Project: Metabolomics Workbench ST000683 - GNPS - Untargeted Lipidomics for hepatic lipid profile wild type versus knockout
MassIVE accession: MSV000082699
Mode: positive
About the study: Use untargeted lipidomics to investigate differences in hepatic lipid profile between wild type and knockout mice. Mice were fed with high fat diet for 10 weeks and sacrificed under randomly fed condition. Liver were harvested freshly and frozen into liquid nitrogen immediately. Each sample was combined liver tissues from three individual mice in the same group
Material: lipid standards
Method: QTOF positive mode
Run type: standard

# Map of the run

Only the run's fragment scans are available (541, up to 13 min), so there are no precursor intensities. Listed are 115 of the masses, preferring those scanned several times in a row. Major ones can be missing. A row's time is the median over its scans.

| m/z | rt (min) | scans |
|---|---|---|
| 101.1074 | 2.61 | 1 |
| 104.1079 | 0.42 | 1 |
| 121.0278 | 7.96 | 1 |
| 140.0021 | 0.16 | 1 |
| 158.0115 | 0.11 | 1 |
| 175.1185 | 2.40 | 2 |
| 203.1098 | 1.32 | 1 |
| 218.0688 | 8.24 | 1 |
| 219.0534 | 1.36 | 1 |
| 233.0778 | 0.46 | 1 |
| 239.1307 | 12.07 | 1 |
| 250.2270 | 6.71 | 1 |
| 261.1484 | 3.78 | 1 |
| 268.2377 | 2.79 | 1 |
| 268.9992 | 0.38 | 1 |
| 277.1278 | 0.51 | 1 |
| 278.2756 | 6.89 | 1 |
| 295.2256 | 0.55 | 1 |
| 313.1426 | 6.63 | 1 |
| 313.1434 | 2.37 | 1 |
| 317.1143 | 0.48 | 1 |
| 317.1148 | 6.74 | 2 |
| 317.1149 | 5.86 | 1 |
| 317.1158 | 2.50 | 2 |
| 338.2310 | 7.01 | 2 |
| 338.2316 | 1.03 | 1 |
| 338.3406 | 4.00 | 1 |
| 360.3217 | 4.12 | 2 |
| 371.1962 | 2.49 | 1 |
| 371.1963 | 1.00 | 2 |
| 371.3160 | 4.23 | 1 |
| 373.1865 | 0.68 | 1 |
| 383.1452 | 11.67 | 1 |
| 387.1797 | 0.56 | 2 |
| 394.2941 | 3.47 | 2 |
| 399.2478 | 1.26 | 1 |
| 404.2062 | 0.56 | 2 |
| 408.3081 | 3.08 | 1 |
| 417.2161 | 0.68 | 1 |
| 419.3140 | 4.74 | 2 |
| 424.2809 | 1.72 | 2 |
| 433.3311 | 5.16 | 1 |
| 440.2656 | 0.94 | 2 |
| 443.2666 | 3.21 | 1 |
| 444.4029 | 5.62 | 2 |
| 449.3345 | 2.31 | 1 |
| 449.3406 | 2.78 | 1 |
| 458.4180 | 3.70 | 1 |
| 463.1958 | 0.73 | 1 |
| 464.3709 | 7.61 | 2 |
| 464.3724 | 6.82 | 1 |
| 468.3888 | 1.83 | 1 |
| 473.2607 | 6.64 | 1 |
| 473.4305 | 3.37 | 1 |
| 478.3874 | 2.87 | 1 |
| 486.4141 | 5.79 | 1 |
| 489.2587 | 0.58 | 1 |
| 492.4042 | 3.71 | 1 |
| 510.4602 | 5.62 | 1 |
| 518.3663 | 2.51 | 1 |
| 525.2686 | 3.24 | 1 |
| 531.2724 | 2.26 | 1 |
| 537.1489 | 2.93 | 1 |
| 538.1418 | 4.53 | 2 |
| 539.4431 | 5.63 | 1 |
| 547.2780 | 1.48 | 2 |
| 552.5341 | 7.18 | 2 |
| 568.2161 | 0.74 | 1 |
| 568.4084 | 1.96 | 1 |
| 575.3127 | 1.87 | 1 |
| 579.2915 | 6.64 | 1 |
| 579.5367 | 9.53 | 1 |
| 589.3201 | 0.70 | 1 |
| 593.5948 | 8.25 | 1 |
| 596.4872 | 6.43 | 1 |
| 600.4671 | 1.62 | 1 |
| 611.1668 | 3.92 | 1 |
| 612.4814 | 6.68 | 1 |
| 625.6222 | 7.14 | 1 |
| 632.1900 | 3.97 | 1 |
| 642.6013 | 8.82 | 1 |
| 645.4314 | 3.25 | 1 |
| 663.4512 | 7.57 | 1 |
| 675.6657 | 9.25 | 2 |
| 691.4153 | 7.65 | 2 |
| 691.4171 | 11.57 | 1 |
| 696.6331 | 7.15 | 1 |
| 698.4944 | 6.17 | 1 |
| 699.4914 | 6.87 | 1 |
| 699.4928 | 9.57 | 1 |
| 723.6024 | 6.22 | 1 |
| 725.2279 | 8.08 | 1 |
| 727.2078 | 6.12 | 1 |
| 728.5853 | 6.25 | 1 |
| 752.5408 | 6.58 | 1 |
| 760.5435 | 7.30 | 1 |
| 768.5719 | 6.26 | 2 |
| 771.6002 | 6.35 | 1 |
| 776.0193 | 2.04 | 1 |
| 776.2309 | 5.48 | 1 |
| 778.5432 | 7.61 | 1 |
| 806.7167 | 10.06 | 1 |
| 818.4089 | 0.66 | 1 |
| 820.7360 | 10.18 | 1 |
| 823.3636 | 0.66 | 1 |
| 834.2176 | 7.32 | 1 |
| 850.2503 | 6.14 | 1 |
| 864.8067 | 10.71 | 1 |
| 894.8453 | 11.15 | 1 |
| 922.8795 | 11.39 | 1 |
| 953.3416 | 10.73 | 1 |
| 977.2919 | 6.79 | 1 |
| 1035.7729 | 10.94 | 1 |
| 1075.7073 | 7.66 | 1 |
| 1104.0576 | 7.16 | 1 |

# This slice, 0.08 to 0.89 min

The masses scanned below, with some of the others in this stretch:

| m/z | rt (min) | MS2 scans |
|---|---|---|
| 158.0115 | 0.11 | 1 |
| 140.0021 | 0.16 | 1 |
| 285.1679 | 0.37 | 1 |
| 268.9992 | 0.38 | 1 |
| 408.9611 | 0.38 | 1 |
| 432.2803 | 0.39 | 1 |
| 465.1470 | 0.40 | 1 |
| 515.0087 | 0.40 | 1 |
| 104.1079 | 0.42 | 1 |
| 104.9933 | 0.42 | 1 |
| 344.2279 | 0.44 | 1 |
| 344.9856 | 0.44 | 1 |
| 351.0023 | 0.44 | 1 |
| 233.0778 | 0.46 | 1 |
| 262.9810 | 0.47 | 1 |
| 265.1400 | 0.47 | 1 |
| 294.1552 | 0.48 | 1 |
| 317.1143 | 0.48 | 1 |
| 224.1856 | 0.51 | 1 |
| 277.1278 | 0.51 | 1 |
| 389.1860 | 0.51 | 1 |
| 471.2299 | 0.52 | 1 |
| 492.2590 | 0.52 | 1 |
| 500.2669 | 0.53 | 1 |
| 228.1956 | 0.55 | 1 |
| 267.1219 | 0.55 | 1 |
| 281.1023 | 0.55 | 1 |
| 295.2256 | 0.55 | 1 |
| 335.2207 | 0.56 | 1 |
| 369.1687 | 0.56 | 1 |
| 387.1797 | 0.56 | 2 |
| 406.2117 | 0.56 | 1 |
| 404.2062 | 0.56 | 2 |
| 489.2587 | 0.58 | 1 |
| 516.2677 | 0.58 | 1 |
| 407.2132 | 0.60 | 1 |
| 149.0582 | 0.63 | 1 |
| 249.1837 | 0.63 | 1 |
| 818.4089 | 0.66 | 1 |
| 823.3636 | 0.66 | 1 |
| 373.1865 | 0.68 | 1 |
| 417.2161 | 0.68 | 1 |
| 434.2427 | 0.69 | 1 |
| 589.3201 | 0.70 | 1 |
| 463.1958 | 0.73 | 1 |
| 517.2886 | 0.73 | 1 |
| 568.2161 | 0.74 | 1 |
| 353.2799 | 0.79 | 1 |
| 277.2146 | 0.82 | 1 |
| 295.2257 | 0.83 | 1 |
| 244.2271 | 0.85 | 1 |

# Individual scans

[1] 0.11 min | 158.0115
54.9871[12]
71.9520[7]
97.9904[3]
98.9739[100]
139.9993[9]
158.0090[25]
Reads as inorganic or metal-containing ion.

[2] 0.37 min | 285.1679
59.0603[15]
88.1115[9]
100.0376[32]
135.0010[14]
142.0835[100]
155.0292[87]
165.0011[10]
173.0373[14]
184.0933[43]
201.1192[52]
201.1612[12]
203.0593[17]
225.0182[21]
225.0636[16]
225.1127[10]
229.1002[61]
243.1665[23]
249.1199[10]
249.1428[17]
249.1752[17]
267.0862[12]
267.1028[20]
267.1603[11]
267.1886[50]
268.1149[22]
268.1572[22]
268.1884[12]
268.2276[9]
By mass alone: 88.1115 C5H14N+, 59.0603 C2H7N2+.

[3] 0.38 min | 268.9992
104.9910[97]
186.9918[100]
Reads as inorganic or metal-containing ion.

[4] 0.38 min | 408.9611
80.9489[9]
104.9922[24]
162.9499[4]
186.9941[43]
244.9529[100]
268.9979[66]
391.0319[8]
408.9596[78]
Likely salt cluster ion: C8H12O8ClNa6+.

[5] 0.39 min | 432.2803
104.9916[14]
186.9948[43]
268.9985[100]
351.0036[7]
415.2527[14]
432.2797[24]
Best ion formula, uncertain: C18H42NO10+. The call may need more than this one scan. Some main peaks are unassigned, so the spectrum may be mixed.

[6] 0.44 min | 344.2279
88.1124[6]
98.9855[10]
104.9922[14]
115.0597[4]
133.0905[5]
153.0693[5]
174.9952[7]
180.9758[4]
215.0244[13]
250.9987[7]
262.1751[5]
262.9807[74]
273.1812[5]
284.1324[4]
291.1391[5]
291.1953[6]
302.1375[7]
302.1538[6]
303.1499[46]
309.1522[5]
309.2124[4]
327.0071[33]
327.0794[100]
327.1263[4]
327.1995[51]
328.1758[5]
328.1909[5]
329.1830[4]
Best ion formula, uncertain: C14H34NO8+. The call may need more than this one scan. Some main peaks are unassigned, so the spectrum may be mixed.

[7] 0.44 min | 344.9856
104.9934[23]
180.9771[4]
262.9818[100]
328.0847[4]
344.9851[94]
Candidate ion formulas, none certain: C14H10NaO5S2+ 0.16.

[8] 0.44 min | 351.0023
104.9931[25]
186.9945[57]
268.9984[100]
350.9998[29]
Likely salt cluster ion: C8H12O8Na5+.

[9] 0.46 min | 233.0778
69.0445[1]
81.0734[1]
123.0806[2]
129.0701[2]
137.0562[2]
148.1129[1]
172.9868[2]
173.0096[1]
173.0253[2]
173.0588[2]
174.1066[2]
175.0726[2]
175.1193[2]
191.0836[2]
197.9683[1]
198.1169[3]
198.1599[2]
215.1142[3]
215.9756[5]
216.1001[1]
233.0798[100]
By mass alone: 123.0806 C8H11O+, 69.0445 C3H5N2+.

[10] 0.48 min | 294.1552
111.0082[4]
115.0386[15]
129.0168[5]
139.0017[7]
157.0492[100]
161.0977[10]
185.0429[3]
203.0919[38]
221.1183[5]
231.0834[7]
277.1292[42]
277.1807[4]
Tentatively Triethyl citrate, CCOC(=O)CC(O)(CC(=O)OCC)C(=O)OCC or a related isomer (C12H20O7, [M+NH4]+).
Annotated peaks:
- 111.0082 C5H3O3+
- 115.0386 C5H7O3+
- 129.0168 C5H5O4+
- 157.0492 C7H9O4+
- 203.0919 C9H15O5+
- 277.1292 C12H21O7+
Structure candidates for C12H20O7 [M+NH4]+, most likely first:
- Triethyl citrate, CCOC(=O)CC(O)(CC(=O)OCC)C(=O)OCC: 0.44
- CCOC(=O)C1OC(C)(OCC)OC1C(=O)OCC: 0.12
- CCOC(=O)C(O)C1CCC(C(O)C(=O)OCC)O1: 0.08
- triethyl 1-hydroxypropane-1,2,3-tricarboxylate, CCOC(=O)CC(C(=O)OCC)C(O)C(=O)OCC: 0.07
- diethyl 3-hydroxy-3-(2-methoxyacetyl)pentanedioate, CCOC(=O)CC(O)(CC(=O)OCC)C(=O)COC: 0.05
- not listed: 0.24

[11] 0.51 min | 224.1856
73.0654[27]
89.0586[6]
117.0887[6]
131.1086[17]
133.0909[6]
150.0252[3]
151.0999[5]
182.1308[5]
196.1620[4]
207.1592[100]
Ion C10H26NO4+, likely [M+NH4]+ of C10H22O4; structure open. Likely class: Organooxygen compounds.
Annotated peaks:
- 73.0654 C4H9O+
- 89.0586 C4H9O2+
- 207.1592 C10H23O4+
Structure candidates for C10H22O4 [M+NH4]+, most likely first:
- 3-[3-(3-methoxypropoxy)propoxy]propan-1-ol, COCCCOCCCOCCCO: 0.14
- COCC(C)OCC(C)OCC(C)O: 0.10
- not listed: 0.76

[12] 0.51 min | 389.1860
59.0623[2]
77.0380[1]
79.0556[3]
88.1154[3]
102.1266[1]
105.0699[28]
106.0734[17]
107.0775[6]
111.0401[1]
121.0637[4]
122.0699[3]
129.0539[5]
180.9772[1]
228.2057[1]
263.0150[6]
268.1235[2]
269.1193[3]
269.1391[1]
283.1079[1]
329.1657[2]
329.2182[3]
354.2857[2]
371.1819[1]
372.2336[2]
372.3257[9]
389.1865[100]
Best ion formula, uncertain: C22H27O6+. The selected precursor is its M+2 isotope peak.

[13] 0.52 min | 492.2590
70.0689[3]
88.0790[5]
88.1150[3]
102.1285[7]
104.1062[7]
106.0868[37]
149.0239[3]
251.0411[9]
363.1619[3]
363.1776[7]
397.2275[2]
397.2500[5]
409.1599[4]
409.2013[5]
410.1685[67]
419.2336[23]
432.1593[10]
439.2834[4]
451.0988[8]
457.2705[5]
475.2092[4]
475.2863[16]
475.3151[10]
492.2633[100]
By mass alone: 106.0868 C4H12NO2+, 104.1062 C5H14NO+, 102.1285 C6H16N+.

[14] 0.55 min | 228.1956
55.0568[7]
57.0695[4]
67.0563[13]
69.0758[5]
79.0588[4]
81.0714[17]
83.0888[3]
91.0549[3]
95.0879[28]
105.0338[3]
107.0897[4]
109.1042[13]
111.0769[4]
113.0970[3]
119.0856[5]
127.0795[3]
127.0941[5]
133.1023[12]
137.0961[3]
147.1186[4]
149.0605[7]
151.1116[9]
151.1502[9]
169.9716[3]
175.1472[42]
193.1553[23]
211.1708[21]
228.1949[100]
By mass alone: 57.0695 C4H9+.

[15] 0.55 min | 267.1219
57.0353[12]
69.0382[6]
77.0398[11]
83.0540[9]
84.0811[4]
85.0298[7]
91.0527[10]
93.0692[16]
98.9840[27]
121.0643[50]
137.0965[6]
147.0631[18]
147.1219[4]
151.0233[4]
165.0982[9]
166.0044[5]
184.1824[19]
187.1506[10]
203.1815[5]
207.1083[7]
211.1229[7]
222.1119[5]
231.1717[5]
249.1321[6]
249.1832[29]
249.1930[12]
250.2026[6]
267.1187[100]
Mass differences fit C6H10O4 to 121.0643. By mass alone: 137.0965 C9H13O+, 93.0692 C7H9+, 84.0811 C5H10N+.

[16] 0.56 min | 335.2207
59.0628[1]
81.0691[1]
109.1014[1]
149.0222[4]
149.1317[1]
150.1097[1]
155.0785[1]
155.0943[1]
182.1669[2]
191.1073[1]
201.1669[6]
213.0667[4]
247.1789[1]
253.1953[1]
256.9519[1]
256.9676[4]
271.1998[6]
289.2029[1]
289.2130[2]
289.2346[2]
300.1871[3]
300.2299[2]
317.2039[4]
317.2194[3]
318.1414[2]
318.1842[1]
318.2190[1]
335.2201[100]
Ion C20H31O4+, likely [M+H]+ of C20H30O4; structure open.

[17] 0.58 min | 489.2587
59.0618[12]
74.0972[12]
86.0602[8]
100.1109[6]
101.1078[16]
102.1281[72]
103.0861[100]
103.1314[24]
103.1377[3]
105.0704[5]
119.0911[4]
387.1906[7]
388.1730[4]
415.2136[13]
By mass alone: 103.0861 C4H11N2O+, 102.1281 C6H16N+, 101.1078 C5H13N2+, 100.1109 C6H14N+, 86.0602 C4H8NO+, 74.0972 C4H12N+. Candidate ion formulas, none certain: C26H37N2O7+ 0.28.

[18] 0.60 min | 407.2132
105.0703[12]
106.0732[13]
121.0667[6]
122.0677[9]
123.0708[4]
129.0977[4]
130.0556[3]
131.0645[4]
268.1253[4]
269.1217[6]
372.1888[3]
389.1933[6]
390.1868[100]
Mass differences fit NH3 to 390.1868. By mass alone: 105.0703 C8H9+. Candidate ion formulas, none certain: C17H35N4O3S2+ 0.13.

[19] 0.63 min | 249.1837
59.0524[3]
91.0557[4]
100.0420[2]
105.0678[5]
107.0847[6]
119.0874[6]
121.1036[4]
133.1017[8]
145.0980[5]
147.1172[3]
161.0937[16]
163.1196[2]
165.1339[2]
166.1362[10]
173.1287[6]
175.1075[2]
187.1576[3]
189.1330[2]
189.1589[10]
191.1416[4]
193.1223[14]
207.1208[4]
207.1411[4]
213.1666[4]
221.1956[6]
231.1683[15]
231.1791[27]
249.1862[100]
Best ion formula, uncertain: C16H25O2+.

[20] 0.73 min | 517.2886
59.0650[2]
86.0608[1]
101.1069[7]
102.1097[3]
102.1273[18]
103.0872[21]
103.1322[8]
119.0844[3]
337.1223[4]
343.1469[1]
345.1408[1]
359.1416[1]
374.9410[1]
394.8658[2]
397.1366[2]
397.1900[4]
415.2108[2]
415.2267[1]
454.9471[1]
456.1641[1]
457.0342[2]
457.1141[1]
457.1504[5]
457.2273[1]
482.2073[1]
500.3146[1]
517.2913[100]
By mass alone: 103.0872 C4H11N2O+, 102.1273 C6H16N+, 101.1069 C5H13N2+, 86.0608 C4H8NO+.

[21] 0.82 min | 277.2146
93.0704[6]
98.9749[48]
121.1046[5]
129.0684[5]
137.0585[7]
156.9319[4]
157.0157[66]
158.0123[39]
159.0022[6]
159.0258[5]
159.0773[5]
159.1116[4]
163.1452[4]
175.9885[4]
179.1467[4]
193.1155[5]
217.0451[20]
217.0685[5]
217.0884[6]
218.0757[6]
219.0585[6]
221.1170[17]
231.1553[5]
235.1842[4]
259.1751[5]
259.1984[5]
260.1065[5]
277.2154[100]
Best ion formula, uncertain: C18H29O2+. This ion alone may not settle the call.

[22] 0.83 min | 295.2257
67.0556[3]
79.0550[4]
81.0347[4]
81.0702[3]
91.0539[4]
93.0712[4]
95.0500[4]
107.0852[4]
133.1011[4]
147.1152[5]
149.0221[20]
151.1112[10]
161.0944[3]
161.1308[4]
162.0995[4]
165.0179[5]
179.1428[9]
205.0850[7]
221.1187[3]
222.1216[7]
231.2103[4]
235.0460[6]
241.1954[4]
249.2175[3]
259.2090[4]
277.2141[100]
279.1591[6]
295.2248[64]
Composition C18H31O3+; not identified further.
Annotated peaks:
- 133.1011 C10H13+
- 151.1112 C10H15O+
- 179.1428 C12H19O+
- 231.2103 C17H27+
- 277.2141 C18H29O2+
- 295.2248 precursor

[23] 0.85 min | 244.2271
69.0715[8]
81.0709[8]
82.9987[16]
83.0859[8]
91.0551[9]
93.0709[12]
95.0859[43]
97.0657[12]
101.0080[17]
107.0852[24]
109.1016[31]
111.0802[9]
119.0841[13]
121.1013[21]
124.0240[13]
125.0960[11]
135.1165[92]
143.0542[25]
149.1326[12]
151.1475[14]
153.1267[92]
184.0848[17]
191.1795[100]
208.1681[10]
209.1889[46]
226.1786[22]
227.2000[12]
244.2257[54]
Ion C14H30NO2+, likely [M+NH4]+ of C14H26O2; structure open.
Annotated peaks:
- 83.0859 C6H11+
- 91.0551 C7H7+
- 95.0859 C7H11+
- 107.0852 C8H11+
- 109.1016 C8H13+
- 111.0802 C7H11O+
- 119.0841 C9H11+
- 121.1013 C9H13+
- 125.0960 C8H13O+
- 149.1326 C11H17+
- 151.1475 C11H19+
- 191.1795 C14H23+
- 209.1889 C14H25O+
- 227.2000 C14H27O2+
- 244.2257 precursor

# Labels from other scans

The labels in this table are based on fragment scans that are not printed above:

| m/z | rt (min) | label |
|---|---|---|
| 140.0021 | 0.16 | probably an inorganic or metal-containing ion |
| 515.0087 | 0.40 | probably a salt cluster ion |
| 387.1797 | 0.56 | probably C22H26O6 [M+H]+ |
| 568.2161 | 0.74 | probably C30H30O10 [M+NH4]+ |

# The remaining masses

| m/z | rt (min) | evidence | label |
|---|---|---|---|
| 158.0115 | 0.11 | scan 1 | probably an inorganic or metal-containing ion |
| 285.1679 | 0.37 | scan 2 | no label |
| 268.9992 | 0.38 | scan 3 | probably an inorganic or metal-containing ion |
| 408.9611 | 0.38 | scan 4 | probably a salt cluster ion |
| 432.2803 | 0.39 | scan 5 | tentatively C18H42NO10+ (the spectrum may be mixed) |
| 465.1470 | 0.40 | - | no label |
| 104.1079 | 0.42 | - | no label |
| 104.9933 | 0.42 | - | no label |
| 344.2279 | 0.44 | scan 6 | tentatively C14H34NO8+ (the spectrum may be mixed) |
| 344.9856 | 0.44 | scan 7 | no label |
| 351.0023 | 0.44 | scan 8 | probably a salt cluster ion |
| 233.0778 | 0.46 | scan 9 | no label |
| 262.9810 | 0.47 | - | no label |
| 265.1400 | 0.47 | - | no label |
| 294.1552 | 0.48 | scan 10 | tentatively Triethyl citrate or an isomer, C12H20O7 [M+NH4]+, usually a lab contaminant |
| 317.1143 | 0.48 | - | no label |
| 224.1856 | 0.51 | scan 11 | probably C10H22O4 [M+NH4]+ |
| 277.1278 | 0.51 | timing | probably [M+H]+ of the molecule that gives 294.1552 (tentatively Triethyl citrate or an isomer), usually a lab contaminant |
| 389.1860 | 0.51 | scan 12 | perhaps an isotope peak of C22H27O6+ |
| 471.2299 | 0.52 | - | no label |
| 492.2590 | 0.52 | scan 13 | no label |
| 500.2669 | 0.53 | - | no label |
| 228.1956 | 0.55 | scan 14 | no label |
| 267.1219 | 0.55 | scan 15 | no label |
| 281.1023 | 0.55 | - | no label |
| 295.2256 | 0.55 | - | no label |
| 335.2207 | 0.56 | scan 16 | probably C20H30O4 [M+H]+ |
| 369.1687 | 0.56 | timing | probably [M+H-H2O]+ of the molecule that gives 387.1797 (C22H26O6) |
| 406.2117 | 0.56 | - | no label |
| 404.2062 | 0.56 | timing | probably [M+NH4]+ of the molecule that gives 387.1797 (C22H26O6) |
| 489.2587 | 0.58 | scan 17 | no label |
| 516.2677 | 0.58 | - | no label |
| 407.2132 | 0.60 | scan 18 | no label |
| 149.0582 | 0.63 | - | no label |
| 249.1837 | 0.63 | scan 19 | tentatively C16H25O2+ |
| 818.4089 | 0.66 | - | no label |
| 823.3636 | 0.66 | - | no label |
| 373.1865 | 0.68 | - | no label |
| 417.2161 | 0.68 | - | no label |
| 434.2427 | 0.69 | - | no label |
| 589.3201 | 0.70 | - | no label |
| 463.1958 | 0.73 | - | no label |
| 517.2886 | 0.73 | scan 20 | no label |
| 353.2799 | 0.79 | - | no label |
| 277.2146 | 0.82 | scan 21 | tentatively C18H29O2+ |
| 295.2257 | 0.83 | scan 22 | C18H31O3+ |
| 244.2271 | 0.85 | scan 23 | probably C14H26O2 [M+NH4]+ |

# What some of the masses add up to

- At 0.48 min, 2 masses probably come from one molecule, tentatively Triethyl citrate or an isomer (C12H20O7), usually a lab contaminant: 294.1552 [M+NH4]+ and 277.1278 [M+H]+.
- At 0.56 min, 3 masses probably come from one molecule, C22H26O6: 387.1797 [M+H]+, 404.2062 [M+NH4]+ and 369.1687 [M+H-H2O]+.